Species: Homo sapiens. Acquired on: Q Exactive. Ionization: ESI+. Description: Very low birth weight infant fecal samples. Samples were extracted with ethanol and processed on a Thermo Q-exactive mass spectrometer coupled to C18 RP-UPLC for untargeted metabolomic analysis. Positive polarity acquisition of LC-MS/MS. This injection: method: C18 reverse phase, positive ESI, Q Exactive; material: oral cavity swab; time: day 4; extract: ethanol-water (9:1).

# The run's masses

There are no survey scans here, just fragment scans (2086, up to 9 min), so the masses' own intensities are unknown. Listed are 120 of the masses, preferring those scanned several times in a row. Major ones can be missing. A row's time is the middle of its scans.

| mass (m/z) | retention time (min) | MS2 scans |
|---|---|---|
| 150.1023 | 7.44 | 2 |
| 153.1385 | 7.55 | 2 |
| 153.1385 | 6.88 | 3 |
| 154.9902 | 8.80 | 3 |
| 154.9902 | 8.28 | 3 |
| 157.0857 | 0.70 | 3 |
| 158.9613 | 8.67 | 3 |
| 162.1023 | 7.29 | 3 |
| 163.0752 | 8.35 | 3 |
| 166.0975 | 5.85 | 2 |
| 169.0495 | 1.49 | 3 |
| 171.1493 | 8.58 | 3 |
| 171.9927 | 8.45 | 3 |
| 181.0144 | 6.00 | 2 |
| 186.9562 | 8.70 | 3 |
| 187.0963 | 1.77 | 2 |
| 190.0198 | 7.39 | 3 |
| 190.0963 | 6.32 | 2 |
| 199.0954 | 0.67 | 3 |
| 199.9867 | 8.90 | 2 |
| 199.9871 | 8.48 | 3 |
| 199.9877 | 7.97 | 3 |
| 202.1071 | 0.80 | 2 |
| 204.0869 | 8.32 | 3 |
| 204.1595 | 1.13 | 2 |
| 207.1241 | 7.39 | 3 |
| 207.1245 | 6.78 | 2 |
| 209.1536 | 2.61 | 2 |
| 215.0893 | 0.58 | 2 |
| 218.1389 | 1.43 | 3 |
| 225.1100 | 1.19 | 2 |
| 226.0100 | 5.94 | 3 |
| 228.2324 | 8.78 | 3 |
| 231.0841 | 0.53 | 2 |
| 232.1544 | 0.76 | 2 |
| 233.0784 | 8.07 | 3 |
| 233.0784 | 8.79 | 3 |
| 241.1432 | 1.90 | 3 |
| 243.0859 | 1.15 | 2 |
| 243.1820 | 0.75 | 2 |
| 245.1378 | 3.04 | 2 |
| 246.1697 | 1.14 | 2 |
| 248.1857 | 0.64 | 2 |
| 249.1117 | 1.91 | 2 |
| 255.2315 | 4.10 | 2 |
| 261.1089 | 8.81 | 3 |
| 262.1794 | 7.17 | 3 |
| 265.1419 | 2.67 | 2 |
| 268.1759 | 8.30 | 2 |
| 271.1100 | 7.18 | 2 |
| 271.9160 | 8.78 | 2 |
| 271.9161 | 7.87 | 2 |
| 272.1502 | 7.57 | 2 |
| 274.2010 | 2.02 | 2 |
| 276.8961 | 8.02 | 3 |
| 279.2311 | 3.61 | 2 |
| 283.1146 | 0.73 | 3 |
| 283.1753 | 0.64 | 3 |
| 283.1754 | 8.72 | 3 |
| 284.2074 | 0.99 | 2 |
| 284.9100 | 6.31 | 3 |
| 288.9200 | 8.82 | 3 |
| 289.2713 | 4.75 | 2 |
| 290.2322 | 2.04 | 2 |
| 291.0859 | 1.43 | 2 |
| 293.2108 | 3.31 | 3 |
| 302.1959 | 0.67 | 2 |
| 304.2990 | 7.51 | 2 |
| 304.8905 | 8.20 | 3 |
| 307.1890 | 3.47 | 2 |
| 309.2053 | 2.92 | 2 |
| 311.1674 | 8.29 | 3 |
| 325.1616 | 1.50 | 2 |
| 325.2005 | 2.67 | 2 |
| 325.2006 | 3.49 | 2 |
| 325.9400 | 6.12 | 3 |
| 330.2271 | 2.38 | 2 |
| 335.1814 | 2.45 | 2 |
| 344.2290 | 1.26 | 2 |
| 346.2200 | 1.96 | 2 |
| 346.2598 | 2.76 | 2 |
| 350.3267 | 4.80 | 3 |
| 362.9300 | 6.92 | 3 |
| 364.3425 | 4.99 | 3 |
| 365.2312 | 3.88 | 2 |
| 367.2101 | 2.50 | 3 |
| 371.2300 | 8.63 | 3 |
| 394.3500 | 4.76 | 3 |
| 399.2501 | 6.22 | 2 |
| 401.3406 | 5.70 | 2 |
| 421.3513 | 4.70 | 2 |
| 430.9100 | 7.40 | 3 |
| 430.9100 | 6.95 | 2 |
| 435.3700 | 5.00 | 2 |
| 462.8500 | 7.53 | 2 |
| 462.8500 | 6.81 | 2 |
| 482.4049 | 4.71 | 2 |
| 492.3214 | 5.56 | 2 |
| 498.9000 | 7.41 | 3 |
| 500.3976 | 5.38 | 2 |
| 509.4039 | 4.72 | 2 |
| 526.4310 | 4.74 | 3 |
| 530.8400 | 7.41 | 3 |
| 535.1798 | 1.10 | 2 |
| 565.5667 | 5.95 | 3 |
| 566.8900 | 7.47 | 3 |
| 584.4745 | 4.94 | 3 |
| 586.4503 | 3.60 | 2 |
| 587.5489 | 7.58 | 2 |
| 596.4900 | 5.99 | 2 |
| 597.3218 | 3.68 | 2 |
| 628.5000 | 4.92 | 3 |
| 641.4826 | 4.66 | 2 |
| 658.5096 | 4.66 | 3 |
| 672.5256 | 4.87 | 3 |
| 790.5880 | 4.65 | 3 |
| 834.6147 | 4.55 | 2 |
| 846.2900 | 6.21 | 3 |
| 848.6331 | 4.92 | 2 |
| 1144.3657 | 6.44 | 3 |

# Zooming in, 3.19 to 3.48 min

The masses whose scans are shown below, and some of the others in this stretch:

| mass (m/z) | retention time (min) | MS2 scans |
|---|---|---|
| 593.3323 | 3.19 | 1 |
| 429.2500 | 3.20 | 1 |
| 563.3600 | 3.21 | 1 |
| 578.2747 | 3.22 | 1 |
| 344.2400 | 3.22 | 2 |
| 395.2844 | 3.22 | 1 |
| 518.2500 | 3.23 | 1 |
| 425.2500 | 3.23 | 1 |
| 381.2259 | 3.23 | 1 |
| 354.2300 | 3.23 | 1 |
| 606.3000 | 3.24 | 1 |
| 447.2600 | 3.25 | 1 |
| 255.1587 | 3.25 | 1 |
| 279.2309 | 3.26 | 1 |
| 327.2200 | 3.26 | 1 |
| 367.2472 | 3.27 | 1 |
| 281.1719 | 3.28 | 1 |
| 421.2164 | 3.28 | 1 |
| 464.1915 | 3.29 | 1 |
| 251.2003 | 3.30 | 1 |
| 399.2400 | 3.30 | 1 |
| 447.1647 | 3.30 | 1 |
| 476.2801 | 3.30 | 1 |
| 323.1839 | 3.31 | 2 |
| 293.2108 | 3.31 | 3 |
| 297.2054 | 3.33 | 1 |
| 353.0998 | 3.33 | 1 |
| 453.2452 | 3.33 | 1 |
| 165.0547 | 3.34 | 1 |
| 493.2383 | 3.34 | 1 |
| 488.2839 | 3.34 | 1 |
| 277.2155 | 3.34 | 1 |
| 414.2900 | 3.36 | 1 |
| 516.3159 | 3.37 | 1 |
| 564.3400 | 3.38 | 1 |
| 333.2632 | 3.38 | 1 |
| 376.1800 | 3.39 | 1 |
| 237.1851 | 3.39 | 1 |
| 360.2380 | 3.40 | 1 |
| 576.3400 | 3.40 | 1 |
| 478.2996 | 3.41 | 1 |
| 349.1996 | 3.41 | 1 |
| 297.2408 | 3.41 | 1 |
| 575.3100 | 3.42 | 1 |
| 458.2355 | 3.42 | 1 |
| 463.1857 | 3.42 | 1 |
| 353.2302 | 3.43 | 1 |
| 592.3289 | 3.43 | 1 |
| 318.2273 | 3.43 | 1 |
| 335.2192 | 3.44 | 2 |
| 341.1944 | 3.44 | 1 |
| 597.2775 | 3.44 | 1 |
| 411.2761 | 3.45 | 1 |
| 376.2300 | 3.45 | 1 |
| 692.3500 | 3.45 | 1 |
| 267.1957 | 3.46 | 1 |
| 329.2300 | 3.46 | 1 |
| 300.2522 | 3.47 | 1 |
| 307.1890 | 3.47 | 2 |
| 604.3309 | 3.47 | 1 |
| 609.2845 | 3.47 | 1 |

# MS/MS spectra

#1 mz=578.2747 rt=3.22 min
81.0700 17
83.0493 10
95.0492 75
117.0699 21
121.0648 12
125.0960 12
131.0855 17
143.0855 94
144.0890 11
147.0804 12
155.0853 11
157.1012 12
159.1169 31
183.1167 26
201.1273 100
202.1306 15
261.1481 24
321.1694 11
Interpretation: Small ions: 159.1169 C12H15+, 157.1012 C12H13+, 155.0853 C12H11+, 143.0855 C11H11+, 131.0855 C10H11+, 117.0699 C9H9+, 81.0700 C6H9+. Formula: undetermined. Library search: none.

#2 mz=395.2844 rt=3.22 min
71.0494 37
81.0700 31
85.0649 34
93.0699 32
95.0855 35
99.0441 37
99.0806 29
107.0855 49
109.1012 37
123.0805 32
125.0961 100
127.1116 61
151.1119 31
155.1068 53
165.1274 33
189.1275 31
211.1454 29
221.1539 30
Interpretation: Small ions: 109.1012 C8H13+, 107.0855 C8H11+, 95.0855 C7H11+, 93.0699 C7H9+, 81.0700 C6H9+, 71.0494 C4H7O+. Formula: undetermined. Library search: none.

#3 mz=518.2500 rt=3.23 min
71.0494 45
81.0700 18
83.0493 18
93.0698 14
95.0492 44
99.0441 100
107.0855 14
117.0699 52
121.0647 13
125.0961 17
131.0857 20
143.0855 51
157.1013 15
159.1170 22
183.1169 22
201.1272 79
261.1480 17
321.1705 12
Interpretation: Small ions: 159.1170 C12H15+, 157.1013 C12H13+, 143.0855 C11H11+, 131.0857 C10H11+, 117.0699 C9H9+, 107.0855 C8H11+, 93.0698 C7H9+, 81.0700 C6H9+, 71.0494 C4H7O+. Candidate ion formulas, none certain: C24H41NO9P+ 0.31. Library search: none.

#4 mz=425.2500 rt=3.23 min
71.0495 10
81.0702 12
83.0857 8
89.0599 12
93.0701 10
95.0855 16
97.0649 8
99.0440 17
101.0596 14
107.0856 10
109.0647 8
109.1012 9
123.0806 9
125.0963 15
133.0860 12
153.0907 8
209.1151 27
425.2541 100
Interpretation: Small ions: 123.0806 C8H11O+, 109.1012 C8H13+, 107.0856 C8H11+, 95.0855 C7H11+, 93.0701 C7H9+, 89.0599 C4H9O2+, 83.0857 C6H11+, 81.0702 C6H9+, 71.0495 C4H7O+. Candidate ion formulas, none certain: C21H38NaO7+ 0.14. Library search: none.

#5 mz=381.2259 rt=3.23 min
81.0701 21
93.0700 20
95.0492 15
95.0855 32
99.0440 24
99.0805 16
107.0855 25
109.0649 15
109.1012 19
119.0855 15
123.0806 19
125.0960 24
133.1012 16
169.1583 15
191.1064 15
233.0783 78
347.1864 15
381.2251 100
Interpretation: Ion formula C21H33O6+; adduct and structure open. This scan alone may not settle the call. Confidence 0.97.
Peak formulas, by exact mass:
- 381.2251 C21H33O6+ (precursor)
- 347.1864 C20H27O5+
- 191.1064 C12H15O2+
- 169.1583 C11H21O+
- 133.1012 C10H13+
- 125.0960 C8H13O+
- 123.0806 C8H11O+
- 119.0855 C9H11+
- 109.1012 C8H13+
- 109.0649 C7H9O+
- 107.0855 C8H11+
- 99.0805 C6H11O+
- 99.0440 C5H7O2+
- 95.0855 C7H11+
- 95.0492 C6H7O+
- 93.0700 C7H9+
- 81.0701 C6H9+

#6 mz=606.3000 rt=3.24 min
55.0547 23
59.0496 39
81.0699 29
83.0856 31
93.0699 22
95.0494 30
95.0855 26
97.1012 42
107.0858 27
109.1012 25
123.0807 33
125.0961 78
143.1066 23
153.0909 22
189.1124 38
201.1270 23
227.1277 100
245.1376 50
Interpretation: Small ions: 123.0807 C8H11O+, 109.1012 C8H13+, 107.0858 C8H11+, 97.1012 C7H13+, 95.0855 C7H11+, 95.0494 C6H7O+, 93.0699 C7H9+, 83.0856 C6H11+, 81.0699 C6H9+, 59.0496 C3H7O+, 55.0547 C4H7+. Formula: undetermined. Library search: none.

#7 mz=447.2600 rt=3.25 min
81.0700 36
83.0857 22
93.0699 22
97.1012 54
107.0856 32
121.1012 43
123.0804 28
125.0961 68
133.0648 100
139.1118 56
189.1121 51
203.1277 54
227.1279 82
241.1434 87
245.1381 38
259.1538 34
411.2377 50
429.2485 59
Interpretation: Tentative composition C22H39O9+.
Peak formulas, by exact mass:
- 429.2485 C22H37O8+
- 411.2377 C22H35O7+
- 259.1538 C13H23O5+
- 245.1381 C12H21O5+
- 241.1434 C13H21O4+
- 227.1279 C12H19O4+
- 203.1277 C10H19O4+
- 189.1121 C9H17O4+
- 139.1118 C9H15O+
- 133.0648 C9H9O+
- 125.0961 C8H13O+
- 123.0804 C8H11O+
- 121.1012 C9H13+
- 107.0856 C8H11+
- 97.1012 C7H13+
- 93.0699 C7H9+
- 83.0857 C6H11+
- 81.0700 C6H9+

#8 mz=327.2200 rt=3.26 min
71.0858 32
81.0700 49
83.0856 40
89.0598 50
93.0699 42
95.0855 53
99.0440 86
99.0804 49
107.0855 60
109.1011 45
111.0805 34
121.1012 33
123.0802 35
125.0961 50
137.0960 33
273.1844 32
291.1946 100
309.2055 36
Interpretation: Small ions: 121.1012 C9H13+, 109.1011 C8H13+, 107.0855 C8H11+, 95.0855 C7H11+, 93.0699 C7H9+, 89.0598 C4H9O2+, 83.0856 C6H11+, 81.0700 C6H9+, 71.0858 C5H11+. Formula: undetermined. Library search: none.

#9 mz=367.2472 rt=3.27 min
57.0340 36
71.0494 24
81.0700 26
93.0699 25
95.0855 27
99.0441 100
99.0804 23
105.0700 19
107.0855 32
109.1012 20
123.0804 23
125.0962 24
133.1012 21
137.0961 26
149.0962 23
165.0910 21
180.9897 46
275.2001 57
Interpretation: Ion C21H35O5+, likely [M+H]+ of C21H34O5; structure open. This scan alone may not settle the call. Confidence 0.80.
Peak formulas, by exact mass:
- 275.2001 C18H27O2+
- 165.0910 C10H13O2+
- 149.0962 C10H13O+
- 137.0961 C9H13O+
- 133.1012 C10H13+
- 125.0962 C8H13O+
- 123.0804 C8H11O+
- 109.1012 C8H13+
- 107.0855 C8H11+
- 105.0700 C8H9+
- 99.0804 C6H11O+
- 99.0441 C5H7O2+
- 95.0855 C7H11+
- 93.0699 C7H9+
- 81.0700 C6H9+
- 71.0494 C4H7O+
- 57.0340 C3H5O+

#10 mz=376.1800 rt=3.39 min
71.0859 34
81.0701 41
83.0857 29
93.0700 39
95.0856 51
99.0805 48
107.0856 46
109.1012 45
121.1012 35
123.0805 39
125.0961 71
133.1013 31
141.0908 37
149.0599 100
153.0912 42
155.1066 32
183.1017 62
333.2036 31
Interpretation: Small ions: 133.1013 C10H13+, 121.1012 C9H13+, 109.1012 C8H13+, 107.0856 C8H11+, 95.0856 C7H11+, 93.0700 C7H9+, 83.0857 C6H11+, 81.0701 C6H9+, 71.0859 C5H11+. Candidate ion formulas, none certain: C13H30NO11+ 0.14. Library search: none.

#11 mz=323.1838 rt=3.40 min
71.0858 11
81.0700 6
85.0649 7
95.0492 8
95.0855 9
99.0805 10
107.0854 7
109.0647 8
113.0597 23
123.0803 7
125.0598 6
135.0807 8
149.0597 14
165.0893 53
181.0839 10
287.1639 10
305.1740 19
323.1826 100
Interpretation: Precursor loses H2O to 305.1740, 2 H2O to 287.1639. Small ions: 135.0807 C9H11O+, 107.0854 C8H11+, 95.0855 C7H11+, 81.0700 C6H9+, 71.0858 C5H11+. Candidate ion formulas, none certain: C16H28NaO5+ 0.09. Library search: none.

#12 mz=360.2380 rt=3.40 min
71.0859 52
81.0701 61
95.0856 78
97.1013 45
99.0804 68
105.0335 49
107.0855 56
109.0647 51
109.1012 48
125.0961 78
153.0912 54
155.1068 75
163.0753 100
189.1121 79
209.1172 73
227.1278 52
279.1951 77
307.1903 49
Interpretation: A weak lead: FA 18:3;O4, C18H30O6, [M+NH4]+. Confidence 0.57.
Peak formulas, by exact mass:
- 307.1903 C18H27O4+
- 279.1951 C17H27O3+
- 227.1278 C12H19O4+
- 189.1121 C9H17O4+
- 163.0753 C10H11O2+
- 155.1068 C9H15O2+
- 153.0912 C9H13O2+
- 125.0961 C8H13O+
- 109.1012 C8H13+
- 109.0647 C7H9O+
- 107.0855 C8H11+
- 105.0335 C7H5O+
- 99.0804 C6H11O+
- 97.1013 C7H13+
- 95.0856 C7H11+
- 81.0701 C6H9+
- 71.0859 C5H11+

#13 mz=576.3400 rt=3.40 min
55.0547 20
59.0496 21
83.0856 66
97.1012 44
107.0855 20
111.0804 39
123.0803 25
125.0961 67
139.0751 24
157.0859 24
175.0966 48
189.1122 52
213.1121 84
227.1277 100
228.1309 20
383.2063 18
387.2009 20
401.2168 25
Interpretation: Tentative composition C28H50NO11+. Confidence 0.56.
Peak formulas, by exact mass:
- 401.2168 C20H33O8+
- 387.2009 C19H31O8+
- 383.2063 C20H31O7+
- 227.1277 C12H19O4+
- 213.1121 C11H17O4+
- 189.1122 C9H17O4+
- 175.0966 C8H15O4+
- 157.0859 C8H13O3+
- 139.0751 C8H11O2+
- 125.0961 C8H13O+
- 123.0803 C8H11O+
- 111.0804 C7H11O+
- 107.0855 C8H11+
- 97.1012 C7H13+
- 83.0856 C6H11+
- 59.0496 C3H7O+
- 55.0547 C4H7+

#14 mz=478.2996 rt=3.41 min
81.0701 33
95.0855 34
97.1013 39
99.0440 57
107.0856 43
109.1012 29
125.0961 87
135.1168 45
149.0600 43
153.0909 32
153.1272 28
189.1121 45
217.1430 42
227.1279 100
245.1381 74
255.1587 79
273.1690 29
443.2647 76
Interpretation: Tentative composition C23H44NO9+.
Peak formulas, by exact mass:
- 443.2647 C23H39O8+
- 273.1690 C14H25O5+
- 255.1587 C14H23O4+
- 245.1381 C12H21O5+
- 227.1279 C12H19O4+
- 217.1430 C11H21O4+
- 189.1121 C9H17O4+
- 153.1272 C10H17O+
- 153.0909 C9H13O2+
- 149.0600 C9H9O2+
- 135.1168 C10H15+
- 125.0961 C8H13O+
- 109.1012 C8H13+
- 107.0856 C8H11+
- 99.0440 C5H7O2+
- 97.1013 C7H13+
- 95.0855 C7H11+
- 81.0701 C6H9+

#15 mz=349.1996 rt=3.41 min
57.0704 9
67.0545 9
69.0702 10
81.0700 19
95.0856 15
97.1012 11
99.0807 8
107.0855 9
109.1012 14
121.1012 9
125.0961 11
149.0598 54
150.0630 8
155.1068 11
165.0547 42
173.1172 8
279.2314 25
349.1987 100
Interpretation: Tentative composition C20H29O5+. This scan alone may not settle the call. Confidence 0.78.
Peak formulas, by exact mass:
- 349.1987 C20H29O5+ (precursor)
- 173.1172 C9H17O3+
- 165.0547 C9H9O3+
- 155.1068 C9H15O2+
- 149.0598 C9H9O2+
- 125.0961 C8H13O+
- 121.1012 C9H13+
- 109.1012 C8H13+
- 107.0855 C8H11+
- 99.0807 C6H11O+
- 97.1012 C7H13+
- 95.0856 C7H11+
- 81.0700 C6H9+
- 69.0702 C5H9+
- 67.0545 C5H7+
- 57.0704 C4H9+

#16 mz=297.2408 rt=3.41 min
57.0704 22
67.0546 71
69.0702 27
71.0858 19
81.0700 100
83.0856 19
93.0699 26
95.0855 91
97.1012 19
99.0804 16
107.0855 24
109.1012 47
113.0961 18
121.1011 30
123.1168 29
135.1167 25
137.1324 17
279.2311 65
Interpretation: Ion formula C18H33O3+; adduct and structure open. This scan alone may not settle the call. Confidence 0.95.
Peak formulas, by exact mass:
- 279.2311 C18H31O2+
- 137.1324 C10H17+
- 135.1167 C10H15+
- 123.1168 C9H15+
- 121.1011 C9H13+
- 113.0961 C7H13O+
- 109.1012 C8H13+
- 107.0855 C8H11+
- 99.0804 C6H11O+
- 97.1012 C7H13+
- 95.0855 C7H11+
- 93.0699 C7H9+
- 83.0856 C6H11+
- 81.0700 C6H9+
- 71.0858 C5H11+
- 69.0702 C5H9+
- 67.0546 C5H7+
- 57.0704 C4H9+

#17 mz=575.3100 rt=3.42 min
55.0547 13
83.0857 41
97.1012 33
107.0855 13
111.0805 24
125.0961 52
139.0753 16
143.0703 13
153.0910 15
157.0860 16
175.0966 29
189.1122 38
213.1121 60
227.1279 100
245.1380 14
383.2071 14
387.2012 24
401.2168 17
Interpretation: Tentative composition C28H47O12+.
Peak formulas, by exact mass:
- 401.2168 C20H33O8+
- 387.2012 C19H31O8+
- 383.2071 C20H31O7+
- 245.1380 C12H21O5+
- 227.1279 C12H19O4+
- 213.1121 C11H17O4+
- 189.1122 C9H17O4+
- 175.0966 C8H15O4+
- 157.0860 C8H13O3+
- 153.0910 C9H13O2+
- 143.0703 C7H11O3+
- 139.0753 C8H11O2+
- 125.0961 C8H13O+
- 111.0805 C7H11O+
- 107.0855 C8H11+
- 97.1012 C7H13+
- 83.0857 C6H11+
- 55.0547 C4H7+

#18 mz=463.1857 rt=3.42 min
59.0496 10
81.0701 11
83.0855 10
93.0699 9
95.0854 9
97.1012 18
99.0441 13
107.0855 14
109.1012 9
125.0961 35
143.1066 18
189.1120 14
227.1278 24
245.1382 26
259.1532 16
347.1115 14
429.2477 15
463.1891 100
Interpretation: Small ions: 109.1012 C8H13+, 107.0855 C8H11+, 97.1012 C7H13+, 95.0854 C7H11+, 93.0699 C7H9+, 83.0855 C6H11+, 81.0701 C6H9+, 59.0496 C3H7O+. Candidate ion formulas, none certain: C26H27N2O6+ 0.35. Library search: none.

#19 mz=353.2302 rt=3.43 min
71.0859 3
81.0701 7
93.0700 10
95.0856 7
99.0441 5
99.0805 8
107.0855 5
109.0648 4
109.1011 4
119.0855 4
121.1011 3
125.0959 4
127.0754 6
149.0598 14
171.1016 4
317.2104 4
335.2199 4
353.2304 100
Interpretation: Tentative composition C18H34NaO5+. Confidence 0.79.
Peak formulas, by exact mass:
- 353.2304 C18H34NaO5+ (precursor)
- 335.2199 C18H32NaO4+
- 171.1016 C9H15O3+
- 149.0598 C9H9O2+
- 127.0754 C7H11O2+
- 125.0959 C8H13O+
- 121.1011 C9H13+
- 119.0855 C9H11+
- 109.1011 C8H13+
- 109.0648 C7H9O+
- 107.0855 C8H11+
- 99.0805 C6H11O+
- 99.0441 C5H7O2+
- 95.0856 C7H11+
- 93.0700 C7H9+
- 81.0701 C6H9+
- 71.0859 C5H11+

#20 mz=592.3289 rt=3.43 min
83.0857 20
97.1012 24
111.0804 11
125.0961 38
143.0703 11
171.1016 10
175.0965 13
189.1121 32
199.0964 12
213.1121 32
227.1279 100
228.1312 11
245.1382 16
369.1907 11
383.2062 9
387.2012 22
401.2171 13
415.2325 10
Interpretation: Tentative composition C28H50NO12+.
Peak formulas, by exact mass:
- 415.2325 C21H35O8+
- 401.2171 C20H33O8+
- 387.2012 C19H31O8+
- 383.2062 C20H31O7+
- 369.1907 C19H29O7+
- 245.1382 C12H21O5+
- 227.1279 C12H19O4+
- 213.1121 C11H17O4+
- 199.0964 C10H15O4+
- 189.1121 C9H17O4+
- 175.0965 C8H15O4+
- 171.1016 C9H15O3+
- 143.0703 C7H11O3+
- 125.0961 C8H13O+
- 111.0804 C7H11O+
- 97.1012 C7H13+
- 83.0857 C6H11+

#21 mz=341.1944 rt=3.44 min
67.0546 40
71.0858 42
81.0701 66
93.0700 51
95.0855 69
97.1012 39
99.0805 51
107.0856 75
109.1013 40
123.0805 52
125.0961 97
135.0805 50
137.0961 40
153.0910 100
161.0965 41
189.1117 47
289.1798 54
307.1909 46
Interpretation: Tentative composition C18H29O6+. This scan alone may not settle the call. Confidence 0.85.
Peak formulas, by exact mass:
- 189.1117 C9H17O4+
- 161.0965 C11H13O+
- 153.0910 C9H13O2+
- 137.0961 C9H13O+
- 135.0805 C9H11O+
- 125.0961 C8H13O+
- 123.0805 C8H11O+
- 109.1013 C8H13+
- 107.0856 C8H11+
- 99.0805 C6H11O+
- 97.1012 C7H13+
- 95.0855 C7H11+
- 93.0700 C7H9+
- 81.0701 C6H9+
- 71.0858 C5H11+
- 67.0546 C5H7+

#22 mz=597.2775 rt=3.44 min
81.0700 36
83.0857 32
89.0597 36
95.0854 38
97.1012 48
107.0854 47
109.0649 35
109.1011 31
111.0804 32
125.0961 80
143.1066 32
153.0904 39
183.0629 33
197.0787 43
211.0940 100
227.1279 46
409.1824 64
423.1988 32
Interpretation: Small ions: 109.1011 C8H13+, 107.0854 C8H11+, 97.1012 C7H13+, 95.0854 C7H11+, 89.0597 C4H9O2+, 83.0857 C6H11+, 81.0700 C6H9+. Formula: undetermined. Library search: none.

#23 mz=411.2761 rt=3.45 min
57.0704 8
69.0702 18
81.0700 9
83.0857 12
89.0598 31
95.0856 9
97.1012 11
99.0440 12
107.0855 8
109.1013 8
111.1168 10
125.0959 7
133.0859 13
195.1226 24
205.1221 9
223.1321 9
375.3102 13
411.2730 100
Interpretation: Tentative composition C23H39O6+. Another ion of the same compound would help confirm this. Confidence 0.52.
Peak formulas, by exact mass:
- 411.2730 C23H39O6+ (precursor)
- 223.1321 C13H19O3+
- 205.1221 C13H17O2+
- 195.1226 C8H19O5+
- 125.0959 C8H13O+
- 111.1168 C8H15+
- 109.1013 C8H13+
- 107.0855 C8H11+
- 99.0440 C5H7O2+
- 97.1012 C7H13+
- 95.0856 C7H11+
- 83.0857 C6H11+
- 81.0700 C6H9+
- 69.0702 C5H9+
- 57.0704 C4H9+

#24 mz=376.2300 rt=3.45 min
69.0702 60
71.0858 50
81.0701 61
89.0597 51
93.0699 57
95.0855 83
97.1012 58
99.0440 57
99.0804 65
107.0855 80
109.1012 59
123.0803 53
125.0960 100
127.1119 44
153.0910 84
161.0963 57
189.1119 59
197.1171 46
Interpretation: Tentative composition C18H34NO7+. This scan alone may not settle the call. Confidence 0.67.
Peak formulas, by exact mass:
- 197.1171 C11H17O3+
- 189.1119 C9H17O4+
- 161.0963 C11H13O+
- 153.0910 C9H13O2+
- 127.1119 C8H15O+
- 125.0960 C8H13O+
- 123.0803 C8H11O+
- 109.1012 C8H13+
- 107.0855 C8H11+
- 99.0804 C6H11O+
- 99.0440 C5H7O2+
- 97.1012 C7H13+
- 95.0855 C7H11+
- 93.0699 C7H9+
- 89.0597 C4H9O2+
- 81.0701 C6H9+
- 71.0858 C5H11+
- 69.0702 C5H9+

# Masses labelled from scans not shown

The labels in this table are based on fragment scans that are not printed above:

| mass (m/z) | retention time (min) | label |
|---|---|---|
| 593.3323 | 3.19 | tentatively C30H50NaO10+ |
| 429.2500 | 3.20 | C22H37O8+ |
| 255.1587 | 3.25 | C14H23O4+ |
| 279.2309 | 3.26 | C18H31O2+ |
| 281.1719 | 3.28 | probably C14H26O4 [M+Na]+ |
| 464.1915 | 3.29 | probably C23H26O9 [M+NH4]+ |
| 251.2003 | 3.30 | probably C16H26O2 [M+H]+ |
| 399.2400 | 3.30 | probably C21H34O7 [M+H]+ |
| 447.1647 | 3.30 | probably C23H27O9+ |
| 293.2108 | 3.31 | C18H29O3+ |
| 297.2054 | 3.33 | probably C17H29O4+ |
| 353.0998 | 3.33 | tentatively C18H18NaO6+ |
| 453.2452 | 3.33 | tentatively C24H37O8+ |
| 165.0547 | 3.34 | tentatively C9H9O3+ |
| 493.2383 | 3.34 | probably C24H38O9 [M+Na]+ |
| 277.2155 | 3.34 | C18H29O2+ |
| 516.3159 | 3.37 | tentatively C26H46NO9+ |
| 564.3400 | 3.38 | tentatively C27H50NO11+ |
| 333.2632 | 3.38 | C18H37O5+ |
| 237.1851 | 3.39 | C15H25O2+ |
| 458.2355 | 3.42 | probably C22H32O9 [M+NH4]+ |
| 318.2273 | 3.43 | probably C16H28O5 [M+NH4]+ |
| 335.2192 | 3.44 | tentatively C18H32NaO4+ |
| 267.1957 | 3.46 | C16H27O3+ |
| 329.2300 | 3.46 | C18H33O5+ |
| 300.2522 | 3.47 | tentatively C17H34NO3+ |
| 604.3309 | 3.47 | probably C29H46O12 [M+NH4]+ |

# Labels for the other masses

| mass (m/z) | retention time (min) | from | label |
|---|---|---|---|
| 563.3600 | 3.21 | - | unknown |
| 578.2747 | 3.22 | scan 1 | unknown |
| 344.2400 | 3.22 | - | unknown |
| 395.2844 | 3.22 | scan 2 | unknown |
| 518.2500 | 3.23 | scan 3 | unknown |
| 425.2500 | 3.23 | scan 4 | unknown |
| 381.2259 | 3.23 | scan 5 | probably C21H33O6+ |
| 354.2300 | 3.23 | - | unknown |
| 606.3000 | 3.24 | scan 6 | unknown |
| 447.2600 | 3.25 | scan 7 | tentatively C22H39O9+ |
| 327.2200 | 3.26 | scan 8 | unknown |
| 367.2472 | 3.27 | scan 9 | probably C21H34O5 [M+H]+ |
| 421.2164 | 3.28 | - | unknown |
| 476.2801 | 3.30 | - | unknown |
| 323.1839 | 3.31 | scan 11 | unknown |
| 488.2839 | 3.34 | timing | probably [M+NH4]+ of the molecule that gives 493.2383 (C24H38O9) |
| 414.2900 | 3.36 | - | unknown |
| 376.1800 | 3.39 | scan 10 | unknown |
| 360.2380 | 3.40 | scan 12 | tentatively FA 18:3;O4, C18H30O6 [M+NH4]+ |
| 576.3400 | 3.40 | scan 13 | tentatively C28H50NO11+ |
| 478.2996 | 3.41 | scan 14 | tentatively C23H44NO9+ |
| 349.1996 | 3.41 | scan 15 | tentatively C20H29O5+ |
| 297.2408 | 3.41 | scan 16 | probably C18H33O3+ |
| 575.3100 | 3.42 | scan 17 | tentatively C28H47O12+ |
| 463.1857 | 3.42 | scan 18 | unknown |
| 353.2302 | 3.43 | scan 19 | tentatively C18H34NaO5+ |
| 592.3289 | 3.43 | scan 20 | tentatively C28H50NO12+ |
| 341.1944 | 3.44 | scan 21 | tentatively C18H29O6+ |
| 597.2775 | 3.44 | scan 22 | unknown |
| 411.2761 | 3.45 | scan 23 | tentatively C23H39O6+ |
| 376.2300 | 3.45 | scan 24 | tentatively C18H34NO7+ |
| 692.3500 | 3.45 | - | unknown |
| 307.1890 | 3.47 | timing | probably [M+H-2H2O]+ of the molecule that gives 360.2380 (tentatively FA 18:3;O4) |
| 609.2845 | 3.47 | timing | probably [M+Na]+ of the molecule that gives 604.3309 (C29H46O12) |

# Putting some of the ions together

- At 3.34 min, 2 masses probably come from one molecule, C24H38O9: 493.2383 [M+Na]+ and 488.2839 [M+NH4]+.
- At 3.40 min, 2 masses probably come from one molecule, tentatively FA 18:3;O4 (C18H30O6): 360.2380 [M+NH4]+ and 307.1890 [M+H-2H2O]+.
- At 3.47 min, 2 masses probably come from one molecule, C29H46O12: 604.3309 [M+NH4]+ and 609.2845 [M+Na]+.